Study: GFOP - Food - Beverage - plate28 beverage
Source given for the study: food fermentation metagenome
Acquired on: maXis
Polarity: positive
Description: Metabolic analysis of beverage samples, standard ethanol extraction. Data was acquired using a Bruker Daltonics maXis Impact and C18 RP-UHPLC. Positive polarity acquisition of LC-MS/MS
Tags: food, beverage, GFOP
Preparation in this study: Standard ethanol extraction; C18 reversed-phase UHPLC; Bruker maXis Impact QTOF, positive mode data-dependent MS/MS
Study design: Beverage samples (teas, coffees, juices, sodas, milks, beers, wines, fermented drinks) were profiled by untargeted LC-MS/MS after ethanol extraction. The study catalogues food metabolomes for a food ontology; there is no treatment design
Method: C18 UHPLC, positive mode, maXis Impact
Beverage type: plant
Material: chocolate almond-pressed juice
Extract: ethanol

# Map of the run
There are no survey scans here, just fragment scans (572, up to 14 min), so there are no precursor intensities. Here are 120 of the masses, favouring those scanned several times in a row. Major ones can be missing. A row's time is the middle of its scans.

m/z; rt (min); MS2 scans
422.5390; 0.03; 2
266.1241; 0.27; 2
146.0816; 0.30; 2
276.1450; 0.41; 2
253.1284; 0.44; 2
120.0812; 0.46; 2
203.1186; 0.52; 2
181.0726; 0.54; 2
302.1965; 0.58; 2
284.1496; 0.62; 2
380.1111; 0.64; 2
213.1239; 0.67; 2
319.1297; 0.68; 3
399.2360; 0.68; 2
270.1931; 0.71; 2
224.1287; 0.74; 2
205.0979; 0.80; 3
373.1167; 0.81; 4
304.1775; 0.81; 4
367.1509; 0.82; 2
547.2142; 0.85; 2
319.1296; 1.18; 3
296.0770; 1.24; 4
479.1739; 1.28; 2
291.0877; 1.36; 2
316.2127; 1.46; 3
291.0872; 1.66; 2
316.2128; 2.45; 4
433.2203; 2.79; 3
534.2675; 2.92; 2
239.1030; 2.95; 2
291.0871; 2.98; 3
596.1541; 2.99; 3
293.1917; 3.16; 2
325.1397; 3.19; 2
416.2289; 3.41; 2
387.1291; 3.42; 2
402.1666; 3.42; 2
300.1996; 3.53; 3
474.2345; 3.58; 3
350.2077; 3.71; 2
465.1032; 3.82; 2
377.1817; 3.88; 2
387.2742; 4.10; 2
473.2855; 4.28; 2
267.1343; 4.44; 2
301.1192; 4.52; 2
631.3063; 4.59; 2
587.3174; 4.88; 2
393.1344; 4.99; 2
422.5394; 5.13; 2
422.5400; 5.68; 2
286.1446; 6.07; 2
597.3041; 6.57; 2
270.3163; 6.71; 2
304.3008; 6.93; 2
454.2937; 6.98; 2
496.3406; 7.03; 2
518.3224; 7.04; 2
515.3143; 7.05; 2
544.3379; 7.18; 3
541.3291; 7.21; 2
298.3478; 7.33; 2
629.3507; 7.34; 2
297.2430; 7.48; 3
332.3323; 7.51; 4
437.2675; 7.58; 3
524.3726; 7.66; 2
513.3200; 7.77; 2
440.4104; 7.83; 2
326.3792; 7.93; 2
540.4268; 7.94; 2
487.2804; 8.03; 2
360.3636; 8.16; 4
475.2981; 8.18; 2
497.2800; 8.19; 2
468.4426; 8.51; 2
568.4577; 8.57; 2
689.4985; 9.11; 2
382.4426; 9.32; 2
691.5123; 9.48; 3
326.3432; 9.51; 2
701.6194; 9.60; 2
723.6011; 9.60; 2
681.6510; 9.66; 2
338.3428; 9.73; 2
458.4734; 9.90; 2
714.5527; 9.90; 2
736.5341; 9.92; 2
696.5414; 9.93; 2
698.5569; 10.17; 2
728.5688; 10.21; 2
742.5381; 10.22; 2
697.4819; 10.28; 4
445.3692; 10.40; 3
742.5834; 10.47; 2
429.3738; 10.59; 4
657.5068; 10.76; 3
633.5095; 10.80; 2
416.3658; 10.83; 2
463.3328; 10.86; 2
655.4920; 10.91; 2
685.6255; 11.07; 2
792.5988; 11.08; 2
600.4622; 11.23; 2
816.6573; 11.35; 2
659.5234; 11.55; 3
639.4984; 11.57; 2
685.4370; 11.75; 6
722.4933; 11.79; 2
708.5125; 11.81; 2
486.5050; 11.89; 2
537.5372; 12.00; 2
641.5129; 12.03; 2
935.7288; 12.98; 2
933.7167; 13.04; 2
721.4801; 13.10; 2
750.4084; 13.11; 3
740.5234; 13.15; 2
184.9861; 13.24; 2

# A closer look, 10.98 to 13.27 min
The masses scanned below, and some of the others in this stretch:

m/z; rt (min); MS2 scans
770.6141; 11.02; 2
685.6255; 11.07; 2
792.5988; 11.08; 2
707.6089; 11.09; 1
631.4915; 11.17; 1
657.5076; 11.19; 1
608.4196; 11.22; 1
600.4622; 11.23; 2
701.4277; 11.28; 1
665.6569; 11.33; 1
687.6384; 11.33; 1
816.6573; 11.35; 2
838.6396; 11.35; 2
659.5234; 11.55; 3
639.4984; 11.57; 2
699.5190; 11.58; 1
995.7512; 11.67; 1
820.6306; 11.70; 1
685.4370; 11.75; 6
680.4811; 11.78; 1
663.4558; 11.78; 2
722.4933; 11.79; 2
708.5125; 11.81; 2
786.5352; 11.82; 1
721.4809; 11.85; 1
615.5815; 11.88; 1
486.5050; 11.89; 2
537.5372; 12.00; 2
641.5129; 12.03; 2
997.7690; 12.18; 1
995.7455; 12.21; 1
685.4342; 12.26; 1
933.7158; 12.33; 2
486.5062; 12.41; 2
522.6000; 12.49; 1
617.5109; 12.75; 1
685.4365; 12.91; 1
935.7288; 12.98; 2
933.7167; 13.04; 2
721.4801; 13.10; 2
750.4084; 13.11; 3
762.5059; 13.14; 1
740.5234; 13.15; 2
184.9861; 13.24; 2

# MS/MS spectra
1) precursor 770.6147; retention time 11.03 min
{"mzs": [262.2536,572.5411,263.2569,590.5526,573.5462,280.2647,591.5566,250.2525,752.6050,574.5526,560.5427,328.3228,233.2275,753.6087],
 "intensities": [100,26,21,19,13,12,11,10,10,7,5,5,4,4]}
[M+H]+ of HexCer 38:2;O3, C44H83NO9.
Assigned peaks:
  m/z 233.2275 C17H29+
  m/z 250.2525 C17H32N+
  m/z 262.2536 C18H32N+
  m/z 280.2647 C18H34NO+
  m/z 328.3228 C20H42NO2+
  m/z 560.5427 C37H70NO2+
  m/z 572.5411 C38H70NO2+ (loss of C6H14O7)
  m/z 590.5526 C38H72NO3+ (loss of C6H12O6)
  m/z 752.6050 C44H82NO8+ (loss of H2O)

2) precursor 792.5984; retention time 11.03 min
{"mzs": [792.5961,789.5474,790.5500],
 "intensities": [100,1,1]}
Comes out with scan 1, and the two masses fit one molecule, C44H83NO9, as [M+H]+ there and [M+Na]+ here. The ion is then C44H83NNaO9+.

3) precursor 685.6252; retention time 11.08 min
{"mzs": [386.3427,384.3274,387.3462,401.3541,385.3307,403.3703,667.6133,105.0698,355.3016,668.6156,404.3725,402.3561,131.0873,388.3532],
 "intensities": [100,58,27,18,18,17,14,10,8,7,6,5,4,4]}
Best ion formula, uncertain: C44H81N2O3+.
Possible structures for C44H80N2O3 [M+H]+ (probability):
  CCCCCCCCCCCCCCCCCC(=O)NCc1cccc(CNC(=O)CCCCCCCCCCC(O)CCCCCC)c1: 0.26
  not listed: 0.74
Assigned peaks:
  m/z 105.0698 C8H9+
  m/z 355.3016 C25H39O+
  m/z 384.3274 C26H42NO+
  m/z 386.3427 C26H44NO+
  m/z 401.3541 C26H45N2O+
  m/z 403.3703 C26H47N2O+
  m/z 667.6133 C44H79N2O2+ (loss of H2O)

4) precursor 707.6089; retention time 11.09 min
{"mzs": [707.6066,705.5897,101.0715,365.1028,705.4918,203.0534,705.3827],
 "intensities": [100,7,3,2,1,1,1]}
Best ion formula, uncertain: C44H84ClN2S+. A better scan would help confirm this.

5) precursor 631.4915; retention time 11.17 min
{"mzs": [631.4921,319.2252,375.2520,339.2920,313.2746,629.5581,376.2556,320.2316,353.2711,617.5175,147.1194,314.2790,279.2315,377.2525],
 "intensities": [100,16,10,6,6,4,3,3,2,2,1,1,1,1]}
Ion C37H68NaO6+, likely [M+Na]+ of C37H68O6; structure open. Likely class: Glycerolipids.
Assigned peaks:
  m/z 313.2746 C19H37O3+
  m/z 319.2252 C18H32NaO3+
  m/z 339.2920 C21H39O3+
  m/z 353.2711 C21H37O4+
  m/z 375.2520 C21H36NaO4+
  m/z 631.4921 C37H68NaO6+ precursor

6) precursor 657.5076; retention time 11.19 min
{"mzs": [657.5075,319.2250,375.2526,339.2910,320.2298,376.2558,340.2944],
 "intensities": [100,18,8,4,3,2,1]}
Best ion formula, uncertain: C39H70NaO6+.
Assigned peaks:
  m/z 319.2250 C18H32NaO3+
  m/z 339.2910 C21H39O3+
  m/z 657.5075 C39H70NaO6+ precursor

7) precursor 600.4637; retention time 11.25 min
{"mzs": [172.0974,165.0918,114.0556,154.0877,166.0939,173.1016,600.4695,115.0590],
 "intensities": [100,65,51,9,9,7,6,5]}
Fragments with one fitting formula: 172.0974 C8H14NO3+, 114.0556 C5H8NO2+.

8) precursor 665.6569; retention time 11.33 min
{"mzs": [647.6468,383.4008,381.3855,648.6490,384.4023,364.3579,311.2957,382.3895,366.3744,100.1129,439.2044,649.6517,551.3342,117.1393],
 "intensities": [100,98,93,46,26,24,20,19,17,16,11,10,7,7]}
Ion C42H85N2O3+, likely [M+H]+ of C42H84N2O3; structure open. Likely class: Fatty Acyls.
Possible structures for C42H84N2O3 [M+H]+ (probability):
  CCCCCCCCCCCCCCCCCC(=O)NCCCCCCNC(=O)CCCCCCCCCCC(O)CCCCCC (in silico): 0.19
  not listed: 0.81
Assigned peaks:
  m/z 100.1129 C6H14N+
  m/z 117.1393 C6H17N2+
  m/z 311.2957 C20H39O2+
  m/z 364.3579 C24H46NO+
  m/z 366.3744 C24H48NO+
  m/z 381.3855 C24H49N2O+
  m/z 383.4008 C24H51N2O+
  m/z 647.6468 C42H83N2O2+ (loss of H2O)

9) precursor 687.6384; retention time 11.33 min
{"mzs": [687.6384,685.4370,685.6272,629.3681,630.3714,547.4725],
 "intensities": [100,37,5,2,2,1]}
Elutes with scan 8, and together they fit one molecule, C42H84N2O3, as [M+H]+ there and [M+Na]+ here. The ion is then C42H84N2NaO3+.

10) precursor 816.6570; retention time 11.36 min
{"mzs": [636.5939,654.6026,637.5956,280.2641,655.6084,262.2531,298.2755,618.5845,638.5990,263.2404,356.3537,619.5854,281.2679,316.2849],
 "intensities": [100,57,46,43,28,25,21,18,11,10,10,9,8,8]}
A weak lead: HexCer 40:1;O4, C46H89NO10, [M+H]+.
Assigned peaks:
  m/z 262.2531 C18H32N+
  m/z 280.2641 C18H34NO+
  m/z 298.2755 C18H36NO2+
  m/z 316.2849 C18H38NO3+
  m/z 356.3537 C22H46NO2+
  m/z 618.5845 C40H76NO3+ (loss of C6H14O7)
  m/z 636.5939 C40H78NO4+ (loss of C6H12O6)
  m/z 654.6026 C40H80NO5+ (loss of C6H10O5)

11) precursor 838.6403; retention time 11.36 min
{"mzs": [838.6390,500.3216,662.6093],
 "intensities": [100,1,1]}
Appears at about the same time as scan 10, and together they fit one molecule, C46H89NO10, as [M+H]+ there and [M+Na]+ here. A weak lead: HexCer 40:1;O4, C46H89NO10, [M+Na]+. Another ion of the same compound would help confirm this.

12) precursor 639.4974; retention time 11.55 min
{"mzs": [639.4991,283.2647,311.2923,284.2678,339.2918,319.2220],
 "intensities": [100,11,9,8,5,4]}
Best ion formula, uncertain: C41H67O5+. A better scan would help confirm this.

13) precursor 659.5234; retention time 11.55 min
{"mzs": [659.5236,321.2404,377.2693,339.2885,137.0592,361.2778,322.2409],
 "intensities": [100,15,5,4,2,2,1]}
Ion C39H72NaO6+, likely [M+Na]+ of C39H72O6; structure open. Likely class: Glycerolipids.
Possible structures for C39H72O6 [M+Na]+ (probability):
  CCCCCCC(O)CC=CCCCCCCCC(=O)OCCCOC(=O)CCCCCCCC=CCC(O)CCCCCC: 0.11
  CCCCCCC(O)CC=CCCCCCCCC(=O)OCC(C)OC(=O)CCCCCCCC=CCC(O)CCCCCC: 0.06
  not listed: 0.83
Assigned peaks:
  m/z 137.0592 C8H9O2+
  m/z 321.2404 C18H34NaO3+
  m/z 339.2885 C19H40NaO3+
  m/z 377.2693 C23H37O4+
  m/z 659.5236 C39H72NaO6+ precursor

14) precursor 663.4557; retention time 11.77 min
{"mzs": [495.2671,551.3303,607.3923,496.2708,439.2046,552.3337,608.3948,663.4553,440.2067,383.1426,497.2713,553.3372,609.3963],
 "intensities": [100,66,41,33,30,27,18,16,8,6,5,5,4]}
[M+H]+ of Tris(2,4-di-tert-butylphenyl)phosphate (C42H63O4P); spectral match. CC(C)(C)c1ccc(OP(=O)(Oc2ccc(C(C)(C)C)cc2C(C)(C)C)Oc2ccc(C(C)(C)C)cc2C(C)(C)C)c(C(C)(C)C)c1. Class: Organic acids and derivatives / Organic phosphoric acids and derivatives.
Assigned peaks:
  m/z 383.1426 C22H24O4P+
  m/z 439.2046 C26H32O4P+
  m/z 495.2671 C30H40O4P+ (loss of C12H24)
  m/z 551.3303 C34H48O4P+ (loss of C8H16)
  m/z 607.3923 C38H56O4P+ (loss of C4H8)
  m/z 663.4553 C42H64O4P+ precursor

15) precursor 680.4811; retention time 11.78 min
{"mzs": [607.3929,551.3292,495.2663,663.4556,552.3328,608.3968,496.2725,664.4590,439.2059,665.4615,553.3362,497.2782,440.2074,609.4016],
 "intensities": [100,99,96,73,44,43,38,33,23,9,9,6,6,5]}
Elutes with scan 14, and together they fit one molecule, C42H63O4P, as [M+H]+ there and [M+NH4]+ here. [M+NH4]+ of C42H63O4P, probably Tris(2,4-di-tert-butylphenyl)phosphate, CC(C)(C)c1ccc(OP(=O)(Oc2ccc(C(C)(C)C)cc2C(C)(C)C)Oc2ccc(C(C)(C)C)cc2C(C)(C)C)c(C(C)(C)C)c1. Likely class: Organic phosphoric acids and derivatives.
Possible structures for C42H63O4P [M+NH4]+ (probability):
  Tris(2,4-di-tert-butylphenyl)phosphate, CC(C)(C)c1ccc(OP(=O)(Oc2ccc(C(C)(C)C)cc2C(C)(C)C)Oc2ccc(C(C)(C)C)cc2C(C)(C)C)c(C(C)(C)C)c1: 0.80
  not listed: 0.20
Assigned peaks:
  m/z 439.2059 C26H32O4P+
  m/z 495.2663 C30H40O4P+ (loss of C12H27N)
  m/z 551.3292 C34H48O4P+ (loss of C8H19N)
  m/z 607.3929 C38H56O4P+ (loss of C4H11N)
  m/z 663.4556 C42H64O4P+ (loss of NH3)

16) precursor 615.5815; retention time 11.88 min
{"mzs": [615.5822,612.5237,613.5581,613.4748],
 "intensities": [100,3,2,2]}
Ion formula C38H76N2NaO2+; adduct and structure open. Another ion of the same compound would help confirm this.

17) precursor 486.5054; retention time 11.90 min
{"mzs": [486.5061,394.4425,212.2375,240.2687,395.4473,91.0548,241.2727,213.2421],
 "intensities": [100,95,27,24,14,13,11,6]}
Ion C34H64N+, likely [M]+ of C34H64N; structure open. Likely class: Benzene and substituted derivatives.
Possible structures for C34H64N [M]+ (probability):
  CCCCCCCCCCCCCC[N+](C)(CCCCCCCCCCCC)Cc1ccccc1 (in silico): 0.17
  benzyl-methyl-di(tridecyl)azanium, CCCCCCCCCCCCC[N+](C)(CCCCCCCCCCCCC)Cc1ccccc1: 0.06
  not listed: 0.77
Assigned peaks:
  m/z 91.0548 C7H7+
  m/z 212.2375 C14H30N+
  m/z 240.2687 C16H34N+
  m/z 394.4425 C27H56N+ (loss of C7H8)
  m/z 486.5061 C34H64N+ precursor

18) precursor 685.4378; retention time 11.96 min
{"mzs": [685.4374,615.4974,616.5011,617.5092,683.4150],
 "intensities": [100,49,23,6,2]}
Comes out with scan 14, and the two masses fit one molecule, C42H63O4P, as [M+H]+ there and [M+Na]+ here. So this ion is probably C42H63NaO4P+.

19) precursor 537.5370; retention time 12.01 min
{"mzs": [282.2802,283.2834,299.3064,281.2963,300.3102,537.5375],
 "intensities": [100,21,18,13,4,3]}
Tentatively N-[2-(hexadecanoylamino)ethyl]hexadecanamide, CCCCCCCCCCCCCCCC(=O)NCCNC(=O)CCCCCCCCCCCCCCC or a related isomer (C34H68N2O2, [M+H]+). Likely class: Fatty Acyls.
Assigned peaks:
  m/z 281.2963 C18H37N2+
  m/z 282.2802 C18H36NO+
  m/z 299.3064 C18H39N2O+
  m/z 537.5375 C34H69N2O2+ precursor

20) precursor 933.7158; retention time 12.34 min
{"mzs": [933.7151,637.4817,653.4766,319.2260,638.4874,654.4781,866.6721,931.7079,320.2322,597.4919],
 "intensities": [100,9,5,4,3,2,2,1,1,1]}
Best ion formula, uncertain: C57H98NaO8+.
Assigned peaks:
  m/z 319.2260 C18H32NaO3+
  m/z 597.4919 C39H65O4+

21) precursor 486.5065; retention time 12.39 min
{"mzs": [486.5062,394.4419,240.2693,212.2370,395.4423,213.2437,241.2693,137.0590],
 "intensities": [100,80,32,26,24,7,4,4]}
Ion C34H64N+, likely [M]+ of C34H64N; structure open. Likely class: Benzene and substituted derivatives.
Possible structures for C34H64N [M]+ (probability):
  CCCCCCCCCCCCCC[N+](C)(CCCCCCCCCCCC)Cc1ccccc1 (in silico): 0.17
  benzyl-methyl-di(tridecyl)azanium, CCCCCCCCCCCCC[N+](C)(CCCCCCCCCCCCC)Cc1ccccc1: 0.06
  not listed: 0.77
Assigned peaks:
  m/z 212.2370 C14H30N+
  m/z 240.2693 C16H34N+
  m/z 394.4419 C27H56N+ (loss of C7H8)
  m/z 486.5062 C34H64N+ precursor

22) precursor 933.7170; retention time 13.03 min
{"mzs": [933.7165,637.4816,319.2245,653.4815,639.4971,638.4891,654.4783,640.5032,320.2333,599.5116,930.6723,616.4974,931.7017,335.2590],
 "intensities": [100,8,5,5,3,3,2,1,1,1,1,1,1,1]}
Best ion formula, uncertain: C57H98NaO8+.
Assigned peaks:
  m/z 319.2245 C18H32NaO3+
  m/z 335.2590 C21H35O3+
  m/z 637.4816 C39H66NaO5+
  m/z 638.4891 C39H67NaO5+•
  m/z 639.4971 C39H68NaO5+
  m/z 653.4815 C41H65O6+
  m/z 933.7165 C57H98NaO8+ precursor

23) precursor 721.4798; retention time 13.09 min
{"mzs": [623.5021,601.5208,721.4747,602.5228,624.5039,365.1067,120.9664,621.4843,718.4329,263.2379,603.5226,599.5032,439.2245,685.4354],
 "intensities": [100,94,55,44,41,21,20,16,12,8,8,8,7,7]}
Losses from the precursor: H3PO4 to 623.5021.

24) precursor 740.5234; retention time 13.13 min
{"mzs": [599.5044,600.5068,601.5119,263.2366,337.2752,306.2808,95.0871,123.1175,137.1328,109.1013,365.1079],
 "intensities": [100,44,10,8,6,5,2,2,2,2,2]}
Lipid: PE 36:4 (C41H74NO8P, [M+H]+). Only the total of carbons and double bonds is known.
Assigned peaks:
  m/z 263.2366 C18H31O+
  m/z 306.2808 C20H36NO+
  m/z 337.2752 C21H37O3+
  m/z 599.5044 C39H67O4+ (loss of C2H8NO4P)

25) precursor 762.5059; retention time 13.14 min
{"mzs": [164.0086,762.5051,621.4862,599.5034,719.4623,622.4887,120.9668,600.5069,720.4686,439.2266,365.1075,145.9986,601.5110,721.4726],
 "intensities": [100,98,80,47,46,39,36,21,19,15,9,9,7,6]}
Appears at about the same time as scan 24, and together they fit one molecule, C41H74NO8P, as [M+H]+ there and [M+Na]+ here. So this ion is probably C41H74NNaO8P+.
Assigned peaks:
  m/z 145.9986 C2H6NNaO3P+
  m/z 164.0086 C2H8NNaO4P+
  m/z 439.2266 C23H36O6P+
  m/z 621.4862 C39H66NaO4+ (loss of C2H8NO4P)
  m/z 719.4623 C39H69NaO8P+ (loss of C2H5N)
  m/z 762.5051 C41H74NNaO8P+ precursor

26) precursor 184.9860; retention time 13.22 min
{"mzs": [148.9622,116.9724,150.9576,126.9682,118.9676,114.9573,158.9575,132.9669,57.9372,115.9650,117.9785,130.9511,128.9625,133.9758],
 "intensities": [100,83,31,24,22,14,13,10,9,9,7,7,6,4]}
Reads as inorganic or metal-containing ion.

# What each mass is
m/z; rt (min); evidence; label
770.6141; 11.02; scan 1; HexCer 38:2;O3, C44H83NO9 [M+H]+
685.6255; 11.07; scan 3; tentatively C44H81N2O3+
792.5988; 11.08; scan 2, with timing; probably [M+Na]+ of the molecule that gives 770.6141 (HexCer 38:2;O3)
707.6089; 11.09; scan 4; tentatively C44H84ClN2S+
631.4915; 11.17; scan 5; probably C37H68O6 [M+Na]+
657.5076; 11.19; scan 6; tentatively C39H70NaO6+
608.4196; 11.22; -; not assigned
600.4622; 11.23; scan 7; not assigned
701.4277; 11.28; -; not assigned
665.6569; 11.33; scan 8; probably C42H84N2O3 [M+H]+
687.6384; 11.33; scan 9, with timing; probably [M+Na]+ of the molecule that gives 665.6569 (C42H84N2O3)
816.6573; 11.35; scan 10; tentatively HexCer 40:1;O4, C46H89NO10 [M+H]+
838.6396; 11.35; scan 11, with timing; probably [M+Na]+ of the molecule that gives 816.6573 (tentatively HexCer 40:1;O4)
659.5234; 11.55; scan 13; probably C39H72O6 [M+Na]+
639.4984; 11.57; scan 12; tentatively C41H67O5+
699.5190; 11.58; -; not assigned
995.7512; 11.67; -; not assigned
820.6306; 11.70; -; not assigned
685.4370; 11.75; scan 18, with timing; probably [M+Na]+ of the molecule that gives 663.4558 (putatively Tris(2,4-di-tert-butylphenyl)phosphate), usually a lab contaminant
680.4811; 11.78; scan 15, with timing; probably [M+NH4]+ of the molecule that gives 663.4558 (putatively Tris(2,4-di-tert-butylphenyl)phosphate), usually a lab contaminant
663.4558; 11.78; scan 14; putatively Tris(2,4-di-tert-butylphenyl)phosphate, C42H63O4P [M+H]+, usually a lab contaminant
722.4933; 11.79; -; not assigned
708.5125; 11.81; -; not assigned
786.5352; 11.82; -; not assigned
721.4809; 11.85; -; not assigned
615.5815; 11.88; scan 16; probably C38H76N2NaO2+
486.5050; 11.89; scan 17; probably C34H64N [M]+
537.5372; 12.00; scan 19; tentatively N-[2-(hexadecanoylamino)ethyl]hexadecanamide or an isomer, C34H68N2O2 [M+H]+, usually a lab contaminant
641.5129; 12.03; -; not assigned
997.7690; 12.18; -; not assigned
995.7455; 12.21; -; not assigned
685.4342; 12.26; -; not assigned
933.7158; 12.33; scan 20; tentatively C57H98NaO8+
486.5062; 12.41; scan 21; probably C34H64N [M]+
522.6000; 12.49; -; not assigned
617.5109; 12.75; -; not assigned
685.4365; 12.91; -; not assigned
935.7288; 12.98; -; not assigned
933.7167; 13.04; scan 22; tentatively C57H98NaO8+
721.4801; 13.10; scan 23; not assigned
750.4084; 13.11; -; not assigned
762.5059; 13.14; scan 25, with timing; probably [M+Na]+ of the molecule that gives 740.5234 (PE 36:4)
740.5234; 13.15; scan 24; PE 36:4, C41H74NO8P [M+H]+
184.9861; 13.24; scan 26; probably an inorganic or metal-containing ion

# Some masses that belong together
- At 11.02 min, 2 masses probably come from one molecule, HexCer 38:2;O3 (C44H83NO9): 770.6141 [M+H]+ and 792.5988 [M+Na]+.
- At 11.33 min, 2 masses probably come from one molecule, C42H84N2O3: 665.6569 [M+H]+ and 687.6384 [M+Na]+.
- At 11.35 min, 2 masses probably come from one molecule, tentatively HexCer 40:1;O4 (C46H89NO10): 816.6573 [M+H]+ and 838.6396 [M+Na]+.
- At 11.78 min, 3 masses probably come from one molecule, putatively Tris(2,4-di-tert-butylphenyl)phosphate (C42H63O4P), usually a lab contaminant: 663.4558 [M+H]+, 685.4370 [M+Na]+ and 680.4811 [M+NH4]+.
- At 13.15 min, 2 masses probably come from one molecule, PE 36:4 (C41H74NO8P): 740.5234 [M+H]+ and 762.5059 [M+Na]+.